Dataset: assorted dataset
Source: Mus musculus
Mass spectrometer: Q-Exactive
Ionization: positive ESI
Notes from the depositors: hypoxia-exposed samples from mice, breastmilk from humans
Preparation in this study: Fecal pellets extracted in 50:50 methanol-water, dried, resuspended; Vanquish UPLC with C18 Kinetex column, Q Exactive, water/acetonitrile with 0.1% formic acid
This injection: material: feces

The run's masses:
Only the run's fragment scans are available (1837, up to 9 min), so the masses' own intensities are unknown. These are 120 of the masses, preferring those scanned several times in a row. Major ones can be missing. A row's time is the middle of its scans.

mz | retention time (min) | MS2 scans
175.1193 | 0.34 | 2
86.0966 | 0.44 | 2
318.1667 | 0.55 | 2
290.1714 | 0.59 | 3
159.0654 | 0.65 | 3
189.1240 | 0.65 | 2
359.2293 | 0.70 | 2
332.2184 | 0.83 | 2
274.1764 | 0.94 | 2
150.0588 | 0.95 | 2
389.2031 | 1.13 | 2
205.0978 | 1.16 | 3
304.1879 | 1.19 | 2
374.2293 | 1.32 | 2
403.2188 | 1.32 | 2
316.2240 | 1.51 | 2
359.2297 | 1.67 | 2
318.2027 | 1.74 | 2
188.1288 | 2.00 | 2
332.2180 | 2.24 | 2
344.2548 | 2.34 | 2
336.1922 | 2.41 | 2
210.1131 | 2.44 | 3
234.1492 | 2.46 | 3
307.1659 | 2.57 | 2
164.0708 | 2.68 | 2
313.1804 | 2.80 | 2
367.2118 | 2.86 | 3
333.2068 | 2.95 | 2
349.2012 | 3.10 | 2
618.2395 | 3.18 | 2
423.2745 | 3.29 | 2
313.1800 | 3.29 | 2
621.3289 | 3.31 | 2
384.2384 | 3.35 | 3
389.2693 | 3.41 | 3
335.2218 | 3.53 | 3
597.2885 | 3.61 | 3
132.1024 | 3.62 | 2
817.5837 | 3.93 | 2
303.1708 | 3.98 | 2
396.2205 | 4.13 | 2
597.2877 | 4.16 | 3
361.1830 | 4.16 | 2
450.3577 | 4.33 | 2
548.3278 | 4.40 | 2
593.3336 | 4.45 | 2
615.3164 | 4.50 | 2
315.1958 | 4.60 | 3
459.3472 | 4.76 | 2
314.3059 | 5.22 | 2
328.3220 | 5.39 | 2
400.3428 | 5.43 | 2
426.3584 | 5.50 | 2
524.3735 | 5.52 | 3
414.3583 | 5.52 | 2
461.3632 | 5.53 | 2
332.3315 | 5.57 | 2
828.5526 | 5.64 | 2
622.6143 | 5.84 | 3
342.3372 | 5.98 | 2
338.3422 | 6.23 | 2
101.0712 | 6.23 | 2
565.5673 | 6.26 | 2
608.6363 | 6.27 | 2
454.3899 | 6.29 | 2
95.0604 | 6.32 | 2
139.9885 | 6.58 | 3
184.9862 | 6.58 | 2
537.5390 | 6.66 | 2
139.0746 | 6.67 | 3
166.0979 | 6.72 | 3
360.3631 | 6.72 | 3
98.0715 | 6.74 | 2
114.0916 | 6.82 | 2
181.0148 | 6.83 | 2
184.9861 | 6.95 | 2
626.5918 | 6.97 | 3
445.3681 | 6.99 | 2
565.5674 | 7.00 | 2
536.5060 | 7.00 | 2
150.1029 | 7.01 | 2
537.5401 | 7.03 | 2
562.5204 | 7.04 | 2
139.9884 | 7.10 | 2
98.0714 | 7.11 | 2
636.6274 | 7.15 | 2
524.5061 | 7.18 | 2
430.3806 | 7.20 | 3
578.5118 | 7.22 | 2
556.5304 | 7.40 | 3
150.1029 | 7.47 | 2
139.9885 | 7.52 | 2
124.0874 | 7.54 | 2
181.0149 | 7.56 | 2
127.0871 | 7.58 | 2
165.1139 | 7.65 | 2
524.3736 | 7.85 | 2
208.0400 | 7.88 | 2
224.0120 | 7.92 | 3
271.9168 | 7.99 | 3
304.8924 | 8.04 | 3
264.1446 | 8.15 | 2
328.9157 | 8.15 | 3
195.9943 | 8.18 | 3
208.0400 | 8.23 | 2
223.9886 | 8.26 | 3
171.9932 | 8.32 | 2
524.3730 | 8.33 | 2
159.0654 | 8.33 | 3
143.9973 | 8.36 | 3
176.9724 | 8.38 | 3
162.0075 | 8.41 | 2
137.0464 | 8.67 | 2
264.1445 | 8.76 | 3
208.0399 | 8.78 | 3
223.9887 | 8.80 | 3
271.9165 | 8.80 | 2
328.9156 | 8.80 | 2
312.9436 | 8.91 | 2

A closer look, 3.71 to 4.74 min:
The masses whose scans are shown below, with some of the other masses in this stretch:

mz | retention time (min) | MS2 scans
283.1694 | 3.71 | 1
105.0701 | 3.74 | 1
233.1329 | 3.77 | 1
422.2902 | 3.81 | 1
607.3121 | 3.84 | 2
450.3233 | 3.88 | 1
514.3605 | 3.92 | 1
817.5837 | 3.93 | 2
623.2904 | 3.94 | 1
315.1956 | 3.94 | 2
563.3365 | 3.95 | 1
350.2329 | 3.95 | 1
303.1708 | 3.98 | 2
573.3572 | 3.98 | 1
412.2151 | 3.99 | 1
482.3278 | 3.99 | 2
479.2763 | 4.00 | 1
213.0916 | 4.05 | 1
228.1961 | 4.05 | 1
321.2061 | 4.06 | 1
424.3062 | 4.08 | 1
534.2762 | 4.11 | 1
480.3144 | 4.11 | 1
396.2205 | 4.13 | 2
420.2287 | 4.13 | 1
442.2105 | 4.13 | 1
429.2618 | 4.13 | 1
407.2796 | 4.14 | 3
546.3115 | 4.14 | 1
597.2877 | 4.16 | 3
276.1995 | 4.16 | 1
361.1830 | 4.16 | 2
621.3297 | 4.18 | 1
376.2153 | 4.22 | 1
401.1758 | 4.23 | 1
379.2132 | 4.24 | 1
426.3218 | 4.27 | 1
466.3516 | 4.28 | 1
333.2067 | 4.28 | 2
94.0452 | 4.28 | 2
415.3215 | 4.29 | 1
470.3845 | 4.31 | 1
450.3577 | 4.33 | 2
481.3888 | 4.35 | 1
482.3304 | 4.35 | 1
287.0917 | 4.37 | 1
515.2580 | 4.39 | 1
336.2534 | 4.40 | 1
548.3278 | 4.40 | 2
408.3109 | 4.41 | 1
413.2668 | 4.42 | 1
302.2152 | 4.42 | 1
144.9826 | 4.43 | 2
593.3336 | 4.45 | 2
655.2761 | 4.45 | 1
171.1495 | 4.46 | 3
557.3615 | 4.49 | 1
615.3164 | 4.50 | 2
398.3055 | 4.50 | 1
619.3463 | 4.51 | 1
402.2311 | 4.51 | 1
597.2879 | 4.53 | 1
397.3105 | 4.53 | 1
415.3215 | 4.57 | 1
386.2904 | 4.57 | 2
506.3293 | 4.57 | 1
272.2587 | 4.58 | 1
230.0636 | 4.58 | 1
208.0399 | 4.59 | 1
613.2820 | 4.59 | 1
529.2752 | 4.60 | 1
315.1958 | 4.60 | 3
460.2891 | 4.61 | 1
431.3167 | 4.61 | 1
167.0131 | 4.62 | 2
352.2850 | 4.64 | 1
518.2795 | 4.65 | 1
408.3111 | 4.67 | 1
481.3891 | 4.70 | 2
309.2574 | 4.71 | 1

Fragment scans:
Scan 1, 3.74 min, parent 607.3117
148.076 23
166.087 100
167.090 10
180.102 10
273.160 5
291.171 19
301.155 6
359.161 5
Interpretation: Ion C33H43N4O7+, likely [M+H]+ of C33H42N4O7; structure open. Confidence 0.94. Likely class: Tetrapyrroles and derivatives.
Peaks:
  359.161 C19H23N2O5+
  301.155 C17H21N2O3+
  291.171 C16H23N2O3+
  273.160 C16H21N2O2+
  180.102 C10H14NO2+
  166.087 C9H12NO2+
  148.076 C9H10NO+

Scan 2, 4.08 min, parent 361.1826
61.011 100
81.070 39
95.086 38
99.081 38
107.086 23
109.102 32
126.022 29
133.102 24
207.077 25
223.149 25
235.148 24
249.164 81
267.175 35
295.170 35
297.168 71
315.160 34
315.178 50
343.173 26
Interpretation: Neutral losses: H2O to 343.173, CH2O2 to 315.178, CH2O2 + H2O to 297.168. Small ions: 133.102 C10H13+, 109.102 C8H13+, 107.086 C8H11+, 99.081 C6H11O+, 95.086 C7H11+, 81.070 C6H9+. Formula candidates: C21H29O3S+ 0.18. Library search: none.

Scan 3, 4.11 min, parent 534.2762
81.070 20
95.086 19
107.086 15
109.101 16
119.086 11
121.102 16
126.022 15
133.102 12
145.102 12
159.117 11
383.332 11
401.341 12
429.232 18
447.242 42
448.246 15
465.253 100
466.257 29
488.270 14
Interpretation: Small ions: 159.117 C12H15+, 145.102 C11H13+, 133.102 C10H13+, 121.102 C9H13+, 119.086 C9H11+, 109.101 C8H13+, 107.086 C8H11+, 95.086 C7H11+, 81.070 C6H9+. No confident formula. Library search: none.

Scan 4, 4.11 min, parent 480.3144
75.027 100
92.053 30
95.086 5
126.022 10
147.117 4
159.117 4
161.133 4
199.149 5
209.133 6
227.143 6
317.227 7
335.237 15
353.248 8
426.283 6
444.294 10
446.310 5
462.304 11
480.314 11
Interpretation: Tentatively CSCCNC(=O)CCC(C)C1CCC2C3C(=O)CC4CC(O)CCC4(C)C3CC(O)C12C or a related isomer (C27H45NO4S, [M+H]+). Confidence 0.52. Likely class: Steroids and steroid derivatives.
Peaks:
  480.314 C27H46NO4S+ precursor
  462.304 C27H44NO3S+ (H2O lost)
  444.294 C27H42NO2S+ (2 H2O lost)
  426.283 C27H40NOS+ (3 H2O lost)
  353.248 C24H33O2+
  335.237 C24H31O+
  317.227 C24H29+
  227.143 C16H19O+
  209.133 C16H17+
  199.149 C15H19+
  161.133 C12H17+
  159.117 C12H15+
  147.117 C11H15+
  126.022 C2H8NO3S+
  95.086 C7H11+
  92.053 C3H10NS+
  75.027 C3H7S+
Structure candidates for C27H45NO4S [M+H]+, most likely first:
  0.32 CSCCNC(=O)CCC(C)C1CCC2C3C(=O)CC4CC(O)CCC4(C)C3CC(O)C12C
  0.68 none of these

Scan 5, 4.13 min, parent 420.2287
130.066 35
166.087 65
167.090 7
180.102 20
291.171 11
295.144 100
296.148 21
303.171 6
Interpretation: Best ion formula, uncertain: C25H30N3O3+. Confidence 0.61.
Peaks:
  303.171 C17H23N2O3+
  295.144 C18H19N2O2+
  291.171 C16H23N2O3+
  180.102 C10H14NO2+
  166.087 C9H12NO2+
  130.066 C9H8N+

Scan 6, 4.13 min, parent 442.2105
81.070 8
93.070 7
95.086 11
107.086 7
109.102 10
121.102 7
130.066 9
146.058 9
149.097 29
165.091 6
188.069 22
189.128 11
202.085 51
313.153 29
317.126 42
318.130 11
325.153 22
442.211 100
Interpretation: Ion C25H29N3NaO3+, likely [M+Na]+ of C25H29N3O3; structure open. Confidence 0.74.
Peaks:
  442.211 C25H29N3NaO3+ precursor
  325.153 C17H22N2NaO3+
  317.126 C18H18N2NaO2+
  313.153 C16H22N2NaO3+
  202.085 C10H13NNaO2+
  189.128 C13H17O+
  188.069 C9H11NNaO2+
  165.091 C10H13O2+
  149.097 C10H13O+
  146.058 C7H9NNaO+
  130.066 C9H8N+
  121.102 C9H13+
  109.102 C8H13+
  107.086 C8H11+
  95.086 C7H11+
  93.070 C7H9+
  81.070 C6H9+

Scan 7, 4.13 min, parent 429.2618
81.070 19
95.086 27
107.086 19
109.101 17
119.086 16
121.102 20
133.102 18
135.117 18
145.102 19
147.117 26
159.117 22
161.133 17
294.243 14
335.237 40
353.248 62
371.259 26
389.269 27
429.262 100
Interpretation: Tentatively CC(CCC(=O)O)C1CCC2C3C(=O)C(O)C4CC(O)CCC4(C)C3CCC12C or a related isomer (C24H38O5, [M+Na]+). Confidence 0.58. Likely class: Steroids and steroid derivatives.
Peaks:
  429.262 C24H38NaO5+ precursor
  389.269 C24H37O4+ (HNaO lost)
  371.259 C24H35O3+
  353.248 C24H33O2+
  335.237 C24H31O+
  161.133 C12H17+
  159.117 C12H15+
  147.117 C11H15+
  145.102 C11H13+
  135.117 C10H15+
  133.102 C10H13+
  121.102 C9H13+
  119.086 C9H11+
  109.101 C8H13+
  107.086 C8H11+
  95.086 C7H11+
  81.070 C6H9+

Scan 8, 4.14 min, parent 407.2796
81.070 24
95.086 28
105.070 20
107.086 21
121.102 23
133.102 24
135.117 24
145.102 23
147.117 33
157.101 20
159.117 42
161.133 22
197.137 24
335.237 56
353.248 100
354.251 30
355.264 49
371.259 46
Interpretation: Appears at about the same time as scan 7, and the two masses fit one molecule, C24H38O5, as [M+Na]+ there and [M+H]+ here. [M+H]+ of C24H38O5; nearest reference CC(CCC(=O)O)C1CCC2C3C(=O)C(O)C4CC(O)CCC4(C)C3CCC12C, or a close isomer.
Peaks:
  371.259 C24H35O3+ (2 H2O lost)
  353.248 C24H33O2+ (3 H2O lost)
  335.237 C24H31O+
  161.133 C12H17+
  159.117 C12H15+
  157.101 C12H13+
  147.117 C11H15+
  145.102 C11H13+
  135.117 C10H15+
  133.102 C10H13+
  121.102 C9H13+
  107.086 C8H11+
  105.070 C8H9+
  95.086 C7H11+
  81.070 C6H9+

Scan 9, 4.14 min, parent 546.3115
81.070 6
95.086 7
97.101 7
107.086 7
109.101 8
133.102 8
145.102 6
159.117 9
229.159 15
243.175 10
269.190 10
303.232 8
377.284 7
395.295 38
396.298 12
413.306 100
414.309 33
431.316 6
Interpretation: Best ion formula, uncertain: C27H48NO8S+.

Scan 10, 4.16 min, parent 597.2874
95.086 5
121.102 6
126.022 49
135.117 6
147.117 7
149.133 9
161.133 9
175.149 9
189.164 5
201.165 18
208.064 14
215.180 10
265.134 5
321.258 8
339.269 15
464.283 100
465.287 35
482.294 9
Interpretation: Composition C26H49N2O9S2+; not identified further.

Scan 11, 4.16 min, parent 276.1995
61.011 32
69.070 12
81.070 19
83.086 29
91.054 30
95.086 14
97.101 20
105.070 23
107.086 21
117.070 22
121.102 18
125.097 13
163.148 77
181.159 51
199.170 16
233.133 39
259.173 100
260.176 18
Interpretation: Neutral losses: NH3 to 259.173. Formula candidates: C14H30NO2S+ 0.86. The first would be C14H29NO2S as [M+H]+. Under C14H30NO2S+: assigned ions: 259.173 C14H27O2S+, 199.170 C12H23O2+, 181.159 C12H21O+, 163.148 C12H19+, 125.097 C8H13O+, 121.102 C9H13+, 117.070 C9H9+, 107.086 C8H11+, 105.070 C8H9+, 97.101 C7H13+, 95.086 C7H11+, 91.054 C7H7+, 83.086 C6H11+, 81.070 C6H9+, 69.070 C5H9+, 61.011 C2H5S+. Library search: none.

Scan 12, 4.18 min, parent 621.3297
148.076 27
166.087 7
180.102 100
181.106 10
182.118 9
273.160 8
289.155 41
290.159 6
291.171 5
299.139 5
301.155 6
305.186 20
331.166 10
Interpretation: Best ion formula, uncertain: C34H45N4O7+. Confidence 0.65.
Peaks:
  331.166 C18H23N2O4+
  305.186 C17H25N2O3+
  301.155 C17H21N2O3+
  299.139 C17H19N2O3+
  291.171 C16H23N2O3+
  289.155 C16H21N2O3+
  273.160 C16H21N2O2+
  182.118 C10H16NO2+
  180.102 C10H14NO2+
  166.087 C9H12NO2+
  148.076 C9H10NO+

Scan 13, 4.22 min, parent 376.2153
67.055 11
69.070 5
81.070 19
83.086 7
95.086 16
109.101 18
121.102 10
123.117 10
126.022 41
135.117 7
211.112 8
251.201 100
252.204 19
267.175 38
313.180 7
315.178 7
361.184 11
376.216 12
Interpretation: A weak lead: FA 16:2;O amide of taurine, C18H33NO5S, [M+H]+. Confidence 0.63.
Peaks:
  376.216 C18H34NO5S+ precursor
  251.201 C16H27O2+
  211.112 C15H15O+
  135.117 C10H15+
  126.022 C2H8NO3S+
  123.117 C9H15+
  121.102 C9H13+
  109.101 C8H13+
  95.086 C7H11+
  83.086 C6H11+
  81.070 C6H9+
  69.070 C5H9+
  67.055 C5H7+

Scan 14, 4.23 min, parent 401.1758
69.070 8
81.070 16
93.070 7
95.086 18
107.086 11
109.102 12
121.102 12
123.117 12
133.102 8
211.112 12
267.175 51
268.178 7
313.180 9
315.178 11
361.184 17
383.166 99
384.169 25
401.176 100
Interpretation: Ion C21H30NaO4S+, likely [M+Na]+ of C21H30O4S; structure open. Another ion of the same compound would help confirm this. Confidence 0.82.
Peaks:
  401.176 C21H30NaO4S+ precursor
  383.166 C21H28NaO3S+ (H2O lost)
  361.184 C21H29O3S+ (HNaO lost)
  315.178 C20H27OS+ (CH3NaO3 lost)
  313.180 C20H25O3+
  267.175 C19H23O+
  133.102 C10H13+
  123.117 C9H15+
  121.102 C9H13+
  109.102 C8H13+
  107.086 C8H11+
  95.086 C7H11+
  93.070 C7H9+
  81.070 C6H9+
  69.070 C5H9+

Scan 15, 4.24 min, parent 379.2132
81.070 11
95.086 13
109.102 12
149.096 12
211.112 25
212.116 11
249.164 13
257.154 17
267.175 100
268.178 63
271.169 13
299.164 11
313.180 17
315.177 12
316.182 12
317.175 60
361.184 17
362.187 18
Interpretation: Best ion formula, uncertain: C21H32NO3S+. The selected precursor is its M+1 isotope peak. Confidence 0.54.

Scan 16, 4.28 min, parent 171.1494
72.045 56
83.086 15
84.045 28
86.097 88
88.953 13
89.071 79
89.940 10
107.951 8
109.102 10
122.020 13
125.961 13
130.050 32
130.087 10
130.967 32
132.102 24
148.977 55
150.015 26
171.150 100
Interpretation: Ion C9H19N2O+, likely [M+H]+ of C9H18N2O; structure open. A better scan would help confirm this. Confidence 0.87.
Peaks:
  171.150 C9H19N2O+ precursor
  109.102 C8H13+ (CH6N2O lost)
  89.071 C3H9N2O+ (C6H10 lost)
  86.097 C5H12N+ (C4H7NO lost)
  84.045 C4H6NO+ (C5H13N lost)
  83.086 C6H11+ (C3H8N2O lost)
  72.045 C3H6NO+ (C6H13N lost)

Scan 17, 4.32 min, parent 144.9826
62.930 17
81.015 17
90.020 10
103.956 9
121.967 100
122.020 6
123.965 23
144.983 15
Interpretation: Likely inorganic or metal-containing ion. Confidence 0.80.

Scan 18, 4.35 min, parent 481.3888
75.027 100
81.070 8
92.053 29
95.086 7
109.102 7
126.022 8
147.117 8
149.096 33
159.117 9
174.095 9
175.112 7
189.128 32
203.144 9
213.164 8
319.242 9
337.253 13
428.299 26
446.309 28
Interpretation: Small ions: 159.117 C12H15+, 149.096 C10H13O+, 147.117 C11H15+, 109.102 C8H13+, 95.086 C7H11+, 81.070 C6H9+. No confident formula. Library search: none.

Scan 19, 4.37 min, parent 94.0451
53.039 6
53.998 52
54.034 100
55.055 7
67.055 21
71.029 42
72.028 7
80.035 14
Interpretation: No confident formula. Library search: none.

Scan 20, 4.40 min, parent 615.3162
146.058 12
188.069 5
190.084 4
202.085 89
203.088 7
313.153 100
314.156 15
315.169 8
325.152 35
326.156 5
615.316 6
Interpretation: Likely Urobilinogen, CCC1=C(C)C(Cc2[nH]c(Cc3[nH]c(CC4NC(=O)C(C)=C4CC)c(C)c3CCC(=O)O)c(CCC(=O)O)c2C)NC1=O (C33H44N4O6, [M+Na]+). Confidence 0.73. Likely class: Tetrapyrroles and derivatives.
Peaks:
  615.316 C33H44N4NaO6+ precursor
  315.169 C16H24N2NaO3+
  202.085 C10H13NNaO2+
  190.084 C9H13NNaO2+
  188.069 C9H11NNaO2+
  146.058 C7H9NNaO+
Structure candidates for C33H44N4O6 [M+Na]+, most likely first:
  0.73 Urobilinogen, CCC1=C(C)C(Cc2[nH]c(Cc3[nH]c(CC4NC(=O)C(C)=C4CC)c(C)c3CCC(=O)O)c(CCC(=O)O)c2C)NC1=O
  0.08 CCC1=C(C)C(Cc2[nH]c(Cc3[nH]c(CC4NC(=O)C(CC)=C4C)c(C)c3CCC(=O)O)c(CCC(=O)O)c2C)NC1=O
  0.19 none of these

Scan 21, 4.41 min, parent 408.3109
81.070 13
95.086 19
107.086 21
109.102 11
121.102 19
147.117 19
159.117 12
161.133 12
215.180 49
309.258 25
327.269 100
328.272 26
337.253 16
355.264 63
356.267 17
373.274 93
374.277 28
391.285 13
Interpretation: [M+NH4]+ of C24H38O4; probably 12-Ketolithocholic acid, CC(CCC(=O)O)C1CCC2C3CCC4CC(O)CCC4(C)C3CC(=O)C12C or a near isomer. Confidence 0.84. Likely class: Steroids and steroid derivatives.
Peaks:
  391.285 C24H39O4+ (NH3 lost)
  373.274 C24H37O3+ (H2O + NH3 lost)
  355.264 C24H35O2+ (2 H2O + NH3 lost)
  337.253 C24H33O+
  327.269 C23H35O+
  309.258 C23H33+
  215.180 C16H23+
  161.133 C12H17+
  159.117 C12H15+
  147.117 C11H15+
  121.102 C9H13+
  109.102 C8H13+
  107.086 C8H11+
  95.086 C7H11+
  81.070 C6H9+
Structure candidates for C24H38O4 [M+NH4]+, most likely first:
  0.28 12-Ketolithocholic acid, CC(CCC(=O)O)C1CCC2C3CCC4CC(O)CCC4(C)C3CC(=O)C12C
  0.13 3a,7k-chenodeoxy-cholic-acid, CC(CCC(=O)O)C1CCC2C3C(=O)CC4CC(O)CCC4(C)C3CCC12C
  0.05 3beta-Hydroxy-11-oxo-5beta-cholan-24-oic Acid, CC(CCC(=O)O)C1CCC2C3CCC4CC(O)CCC4(C)C3C(=O)CC12C
  0.04 7beta-Hydroxy-12-oxo-5beta-cholan-24-oic Acid, CC(CCC(=O)O)C1CCC2C3C(O)CC4CCCCC4(C)C3CC(=O)C12C
  0.04 CC(CCC(=O)O)C1CCC2C3CC(=O)C4CC(O)CCC4(C)C3CCC12C
  0.46 none of these

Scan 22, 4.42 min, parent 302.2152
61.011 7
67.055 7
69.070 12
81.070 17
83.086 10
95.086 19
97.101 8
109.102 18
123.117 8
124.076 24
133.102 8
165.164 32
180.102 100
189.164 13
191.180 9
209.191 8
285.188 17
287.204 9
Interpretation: Best ion formula, uncertain: C16H32NO2S+. A better scan would help confirm this. Confidence 0.79.
Peaks:
  285.188 C16H29O2S+ (NH3 lost)
  209.191 C14H25O+ (C2H7NOS lost)
  191.180 C14H23+
  189.164 C14H21+
  165.164 C12H21+
  133.102 C10H13+
  124.076 C7H10NO+
  123.117 C9H15+
  109.102 C8H13+
  97.101 C7H13+
  95.086 C7H11+
  83.086 C6H11+
  81.070 C6H9+
  69.070 C5H9+
  67.055 C5H7+
  61.011 C2H5S+

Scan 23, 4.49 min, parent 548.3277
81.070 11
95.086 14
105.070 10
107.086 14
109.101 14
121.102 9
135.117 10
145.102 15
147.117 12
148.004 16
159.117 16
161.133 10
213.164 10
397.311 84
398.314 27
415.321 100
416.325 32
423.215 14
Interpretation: Ion C27H50NO8S+, likely [M+NH4]+ of C27H46O8S; structure open.

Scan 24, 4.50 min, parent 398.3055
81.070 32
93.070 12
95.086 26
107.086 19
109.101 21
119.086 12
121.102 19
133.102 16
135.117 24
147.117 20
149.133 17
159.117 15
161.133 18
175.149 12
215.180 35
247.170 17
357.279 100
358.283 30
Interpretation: Best ion formula, uncertain: C26H40NO2+. Confidence 0.65.
Peaks:
  357.279 C24H37O2+ (C2H3N lost)
  247.170 C16H23O2+
  215.180 C16H23+
  175.149 C13H19+
  161.133 C12H17+
  159.117 C12H15+
  149.133 C11H17+
  147.117 C11H15+
  135.117 C10H15+
  133.102 C10H13+
  121.102 C9H13+
  119.086 C9H11+
  109.101 C8H13+
  107.086 C8H11+
  95.086 C7H11+
  93.070 C7H9+
  81.070 C6H9+
Structure candidates for C26H43NO4 [M+H-2H2O]+, most likely first:
  0.10 CC(=O)NC1CC2CC(O)CCC2(C)C2CCC3(C)C(C(C)CCC(=O)O)CCC3C12
  0.07 CC(=O)NC1CCC2(C)C(C1)CC(O)C1C2CCC2(C)C(C(C)CCC(=O)O)CCC12 (in silico)
  0.83 none of these

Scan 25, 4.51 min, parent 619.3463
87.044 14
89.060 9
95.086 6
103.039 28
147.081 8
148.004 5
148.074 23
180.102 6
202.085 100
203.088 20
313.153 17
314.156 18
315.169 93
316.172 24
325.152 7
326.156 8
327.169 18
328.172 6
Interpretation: [M+Na]+ of C33H48N4O6; best candidate, uncertain: Stercobilinogen, CCC1C(=O)NC(Cc2[nH]c(Cc3[nH]c(CC4NC(=O)C(C)C4CC)c(C)c3CCC(=O)O)c(CCC(=O)O)c2C)C1C. A better scan would help confirm this. Confidence 0.69.
Peaks:
  327.169 C17H24N2NaO3+
  315.169 C16H24N2NaO3+
  314.156 C22H20NO+
  202.085 C10H13NNaO2+
  180.102 C10H14NO2+
  148.074 C7H11NNaO+
  147.081 C10H11O+
  103.039 C4H7O3+
  95.086 C7H11+
  87.044 C4H7O2+
Structure candidates for C33H48N4O6 [M+Na]+, most likely first:
  0.69 Stercobilinogen, CCC1C(=O)NC(Cc2[nH]c(Cc3[nH]c(CC4NC(=O)C(C)C4CC)c(C)c3CCC(=O)O)c(CCC(=O)O)c2C)C1C
  0.31 none of these

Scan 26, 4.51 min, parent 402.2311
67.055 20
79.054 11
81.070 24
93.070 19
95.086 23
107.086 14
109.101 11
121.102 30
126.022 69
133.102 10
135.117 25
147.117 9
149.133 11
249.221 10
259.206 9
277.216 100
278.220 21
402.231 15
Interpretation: A weak lead: FA 18:3;O amide of taurine, C20H35NO5S, [M+H]+. Confidence 0.62.
Peaks:
  402.231 C20H36NO5S+ precursor
  277.216 C18H29O2+
  259.206 C18H27O+
  249.221 C17H29O+
  149.133 C11H17+
  147.117 C11H15+
  135.117 C10H15+
  133.102 C10H13+
  126.022 C2H8NO3S+
  121.102 C9H13+
  109.101 C8H13+
  107.086 C8H11+
  95.086 C7H11+
  93.070 C7H9+
  81.070 C6H9+
  79.054 C6H7+
  67.055 C5H7+

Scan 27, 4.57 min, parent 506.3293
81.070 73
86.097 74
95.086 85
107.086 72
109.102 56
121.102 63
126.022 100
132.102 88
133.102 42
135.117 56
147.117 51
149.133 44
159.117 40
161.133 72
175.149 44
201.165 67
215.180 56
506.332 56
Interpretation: Tentatively 3alpha,7alpha-dihydroxy-5beta-cholestan-26-oyl taurine, CC(CCCC(C)C1CCC2C3C(O)CC4CC(O)CCC4(C)C3CCC12C)C(=O)NCCS(=O)(=O)O or a related isomer (C29H51NO6S, [M+H-2H2O]+). Confidence 0.51. Likely class: Steroids and steroid derivatives.
Peaks:
  506.332 C29H48NO4S+ precursor
  215.180 C16H23+
  201.165 C15H21+
  175.149 C13H19+
  161.133 C12H17+
  159.117 C12H15+
  149.133 C11H17+
  147.117 C11H15+
  135.117 C10H15+
  133.102 C10H13+
  132.102 C6H14NO2+
  126.022 C2H8NO3S+
  121.102 C9H13+
  109.102 C8H13+
  107.086 C8H11+
  95.086 C7H11+
  86.097 C5H12N+
  81.070 C6H9+
Structure candidates for C29H51NO6S [M+H-2H2O]+, most likely first:
  0.26 3alpha,7alpha-dihydroxy-5beta-cholestan-26-oyl taurine, CC(CCCC(C)C1CCC2C3C(O)CC4CC(O)CCC4(C)C3CCC12C)C(=O)NCCS(=O)(=O)O
  0.74 none of these

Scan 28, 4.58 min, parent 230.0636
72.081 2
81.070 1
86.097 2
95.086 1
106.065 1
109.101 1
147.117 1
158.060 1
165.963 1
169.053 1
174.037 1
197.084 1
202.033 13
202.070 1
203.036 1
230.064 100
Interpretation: Ion C13H12NOS+, likely [M+H]+ of C13H11NOS; structure open. Confidence 0.87.
Peaks:
  230.064 C13H12NOS+ precursor
  202.070 C12H12NS+ (CO lost)
  202.033 C11H8NOS+ (C2H4 lost)
  174.037 C10H8NS+ (C3H4O lost)
  158.060 C10H8NO+ (C3H4S lost)
  106.065 C7H8N+
Structure candidates for C13H11NOS [M+H]+, most likely first:
  0.20 CCN1C(=O)c2cccc3c(S)ccc1c23 (in silico)
  0.80 none of these

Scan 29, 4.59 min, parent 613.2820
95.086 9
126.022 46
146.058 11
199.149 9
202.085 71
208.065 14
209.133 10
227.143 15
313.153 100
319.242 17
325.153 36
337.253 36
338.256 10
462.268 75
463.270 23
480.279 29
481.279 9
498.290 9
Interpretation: Tentatively 3-Sulfocholyltaurine, CC(CCC(=O)NCCS(=O)(=O)O)C1CCC2C3C(O)CC4CC(OS(=O)(=O)O)CCC4(C)C3CC(O)C12C or a related isomer (C26H45NO10S2, [M+NH4]+). Confidence 0.51. Likely class: Steroids and steroid derivatives.
Peaks:
  227.143 C16H19O+
  208.065 C7H14NO4S+
  199.149 C15H19+
  126.022 C2H8NO3S+
  95.086 C7H11+
Structure candidates for C26H45NO10S2 [M+NH4]+, most likely first:
  0.16 3-Sulfocholyltaurine, CC(CCC(=O)NCCS(=O)(=O)O)C1CCC2C3C(O)CC4CC(OS(=O)(=O)O)CCC4(C)C3CC(O)C12C
  0.04 CC(CCC(=O)NCCS(=O)(=O)O)C1CCC2C3C(OS(=O)(=O)O)CC4CC(O)CCC4(C)C3CC(O)C12C
  0.80 none of these

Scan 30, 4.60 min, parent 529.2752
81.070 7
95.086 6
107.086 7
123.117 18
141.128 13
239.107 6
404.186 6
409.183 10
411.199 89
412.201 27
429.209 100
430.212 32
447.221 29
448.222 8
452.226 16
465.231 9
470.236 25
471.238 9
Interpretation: Small ions: 141.128 C9H17O+, 123.117 C9H15+, 107.086 C8H11+, 95.086 C7H11+, 81.070 C6H9+. No confident formula. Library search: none.

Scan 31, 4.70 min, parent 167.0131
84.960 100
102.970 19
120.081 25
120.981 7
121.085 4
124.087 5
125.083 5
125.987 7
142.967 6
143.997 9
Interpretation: Reads as calcium adduct ion (CaC5H7N2O2+). Confidence 0.86.

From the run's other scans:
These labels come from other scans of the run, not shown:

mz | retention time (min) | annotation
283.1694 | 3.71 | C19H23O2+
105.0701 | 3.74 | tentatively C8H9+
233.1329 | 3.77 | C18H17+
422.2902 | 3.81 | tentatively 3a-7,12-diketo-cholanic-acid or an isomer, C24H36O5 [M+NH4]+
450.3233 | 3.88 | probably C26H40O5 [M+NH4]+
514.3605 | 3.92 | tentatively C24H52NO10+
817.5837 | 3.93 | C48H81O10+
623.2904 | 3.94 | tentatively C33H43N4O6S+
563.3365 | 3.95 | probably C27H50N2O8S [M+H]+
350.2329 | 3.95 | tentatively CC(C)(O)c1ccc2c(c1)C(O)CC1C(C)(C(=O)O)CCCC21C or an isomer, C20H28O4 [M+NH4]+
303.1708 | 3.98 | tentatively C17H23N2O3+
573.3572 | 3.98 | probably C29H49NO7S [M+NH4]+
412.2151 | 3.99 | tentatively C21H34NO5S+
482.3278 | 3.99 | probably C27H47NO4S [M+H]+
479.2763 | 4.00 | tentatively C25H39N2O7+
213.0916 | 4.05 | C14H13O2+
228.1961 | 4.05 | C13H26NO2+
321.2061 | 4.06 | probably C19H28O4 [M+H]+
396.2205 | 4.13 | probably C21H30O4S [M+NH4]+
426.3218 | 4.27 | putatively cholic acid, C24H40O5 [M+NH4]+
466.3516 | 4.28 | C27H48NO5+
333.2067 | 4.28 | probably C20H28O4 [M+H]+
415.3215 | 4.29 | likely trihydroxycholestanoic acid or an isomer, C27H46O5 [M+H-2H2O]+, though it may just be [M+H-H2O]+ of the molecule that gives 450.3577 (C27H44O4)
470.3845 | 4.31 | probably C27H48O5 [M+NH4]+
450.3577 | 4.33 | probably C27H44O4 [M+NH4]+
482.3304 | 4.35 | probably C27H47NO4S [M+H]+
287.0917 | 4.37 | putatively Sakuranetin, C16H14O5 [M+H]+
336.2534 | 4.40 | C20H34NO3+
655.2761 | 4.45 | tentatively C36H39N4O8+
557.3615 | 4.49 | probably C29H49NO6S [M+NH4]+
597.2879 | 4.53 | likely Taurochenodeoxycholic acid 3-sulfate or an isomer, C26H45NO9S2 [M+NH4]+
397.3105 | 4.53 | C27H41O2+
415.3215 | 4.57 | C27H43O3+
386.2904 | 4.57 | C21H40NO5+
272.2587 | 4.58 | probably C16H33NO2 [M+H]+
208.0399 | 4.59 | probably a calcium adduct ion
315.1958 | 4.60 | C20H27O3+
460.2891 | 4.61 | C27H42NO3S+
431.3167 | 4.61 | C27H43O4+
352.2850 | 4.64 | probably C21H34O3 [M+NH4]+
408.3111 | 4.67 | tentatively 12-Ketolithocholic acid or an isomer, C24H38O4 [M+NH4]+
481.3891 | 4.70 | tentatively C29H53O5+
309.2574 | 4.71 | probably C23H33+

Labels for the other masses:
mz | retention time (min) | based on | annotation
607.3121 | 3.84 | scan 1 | probably C33H42N4O7 [M+H]+
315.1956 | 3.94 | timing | probably [M+H-H2O]+ of the molecule that gives 350.2329 (C20H28O4)
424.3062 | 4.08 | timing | probably [M+NH4]+ of the molecule that gives 407.2796 (C24H38O5)
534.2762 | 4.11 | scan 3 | unknown
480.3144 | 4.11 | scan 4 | tentatively CSCCNC(=O)CCC(C)C1CCC2C3C(=O)CC4CC(O)CCC4(C)C3CC(O)C12C or an isomer, C27H45NO4S [M+H]+
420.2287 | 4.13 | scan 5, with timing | probably [M+H]+ of the molecule that gives 442.2105 (C25H29N3O3)
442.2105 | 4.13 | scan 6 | probably C25H29N3O3 [M+Na]+
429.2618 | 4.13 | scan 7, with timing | probably [M+Na]+ of the molecule that gives 407.2796 (C24H38O5)
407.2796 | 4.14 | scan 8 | tentatively CC(CCC(=O)O)C1CCC2C3C(=O)C(O)C4CC(O)CCC4(C)C3CCC12C or an isomer, C24H38O5 [M+H]+
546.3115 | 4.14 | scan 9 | tentatively C27H48NO8S+
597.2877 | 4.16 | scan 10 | probably C26H49N2O9S2+
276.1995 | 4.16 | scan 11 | unknown
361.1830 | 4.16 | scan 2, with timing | probably [M+H-H2O]+ of the molecule that gives 401.1758 (C21H30O4S)
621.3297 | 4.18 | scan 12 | tentatively C34H45N4O7+
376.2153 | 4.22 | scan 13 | tentatively FA 16:2;O amide of taurine, C18H33NO5S [M+H]+
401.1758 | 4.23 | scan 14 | probably C21H30O4S [M+Na]+
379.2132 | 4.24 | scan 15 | perhaps an isotope peak of C21H32NO3S+
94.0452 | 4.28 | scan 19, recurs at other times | unknown (perhaps background, or a peak's tail)
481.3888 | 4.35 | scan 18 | unknown
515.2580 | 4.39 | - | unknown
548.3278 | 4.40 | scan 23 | probably C27H46O8S [M+NH4]+
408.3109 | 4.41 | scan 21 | likely 12-Ketolithocholic acid or an isomer, C24H38O4 [M+NH4]+
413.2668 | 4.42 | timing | probably [M+Na]+ of the molecule that gives 408.3109 (likely 12-Ketolithocholic acid or an isomer)
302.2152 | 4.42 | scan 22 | tentatively C16H32NO2S+
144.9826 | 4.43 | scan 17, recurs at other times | probably an inorganic or metal-containing ion (perhaps background, or a peak's tail)
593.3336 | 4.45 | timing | probably [M+H]+ of the molecule that gives 615.3164 (likely Urobilinogen)
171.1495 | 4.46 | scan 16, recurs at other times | probably C9H18N2O [M+H]+ (perhaps background, or a peak's tail)
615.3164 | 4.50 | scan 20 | likely Urobilinogen, C33H44N4O6 [M+Na]+
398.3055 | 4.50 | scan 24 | tentatively C26H40NO2+
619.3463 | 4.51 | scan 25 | tentatively Stercobilinogen, C33H48N4O6 [M+Na]+
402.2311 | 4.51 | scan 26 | tentatively FA 18:3;O amide of taurine, C20H35NO5S [M+H]+
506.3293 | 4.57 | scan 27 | tentatively 3alpha,7alpha-dihydroxy-5beta-cholestan-26-oyl taurine or an isomer, C29H51NO6S [M+H-2H2O]+
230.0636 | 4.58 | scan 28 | probably C13H11NOS [M+H]+
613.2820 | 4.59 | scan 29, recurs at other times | tentatively 3-Sulfocholyltaurine or an isomer, C26H45NO10S2 [M+NH4]+ (perhaps background, or a peak's tail)
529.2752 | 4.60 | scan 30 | unknown
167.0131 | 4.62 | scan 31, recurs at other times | probably a calcium adduct ion (perhaps background, or a peak's tail)
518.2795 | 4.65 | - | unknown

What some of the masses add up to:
- At 3.95 min, 2 masses probably come from one molecule, tentatively CC(C)(O)c1ccc2c(c1)C(O)CC1C(C)(C(=O)O)CCCC21C or an isomer (C20H28O4): 350.2329 [M+NH4]+ and 315.1956 [M+H-H2O]+.
- At 4.13 min, 2 masses probably come from one molecule, C25H29N3O3: 442.2105 [M+Na]+ and 420.2287 [M+H]+.
- At 4.14 min, 3 masses probably come from one molecule, tentatively CC(CCC(=O)O)C1CCC2C3C(=O)C(O)C4CC(O)CCC4(C)C3CCC12C or an isomer (C24H38O5): 407.2796 [M+H]+, 429.2618 [M+Na]+ and 424.3062 [M+NH4]+.
- At 4.23 min, 2 masses probably come from one molecule, C21H30O4S: 401.1758 [M+Na]+ and 361.1830 [M+H-H2O]+.
- At 4.41 min, 2 masses probably come from one molecule, likely 12-Ketolithocholic acid or an isomer (C24H38O4): 408.3109 [M+NH4]+ and 413.2668 [M+Na]+.
- At 4.50 min, 2 masses probably come from one molecule, likely Urobilinogen (C33H44N4O6): 615.3164 [M+Na]+ and 593.3336 [M+H]+.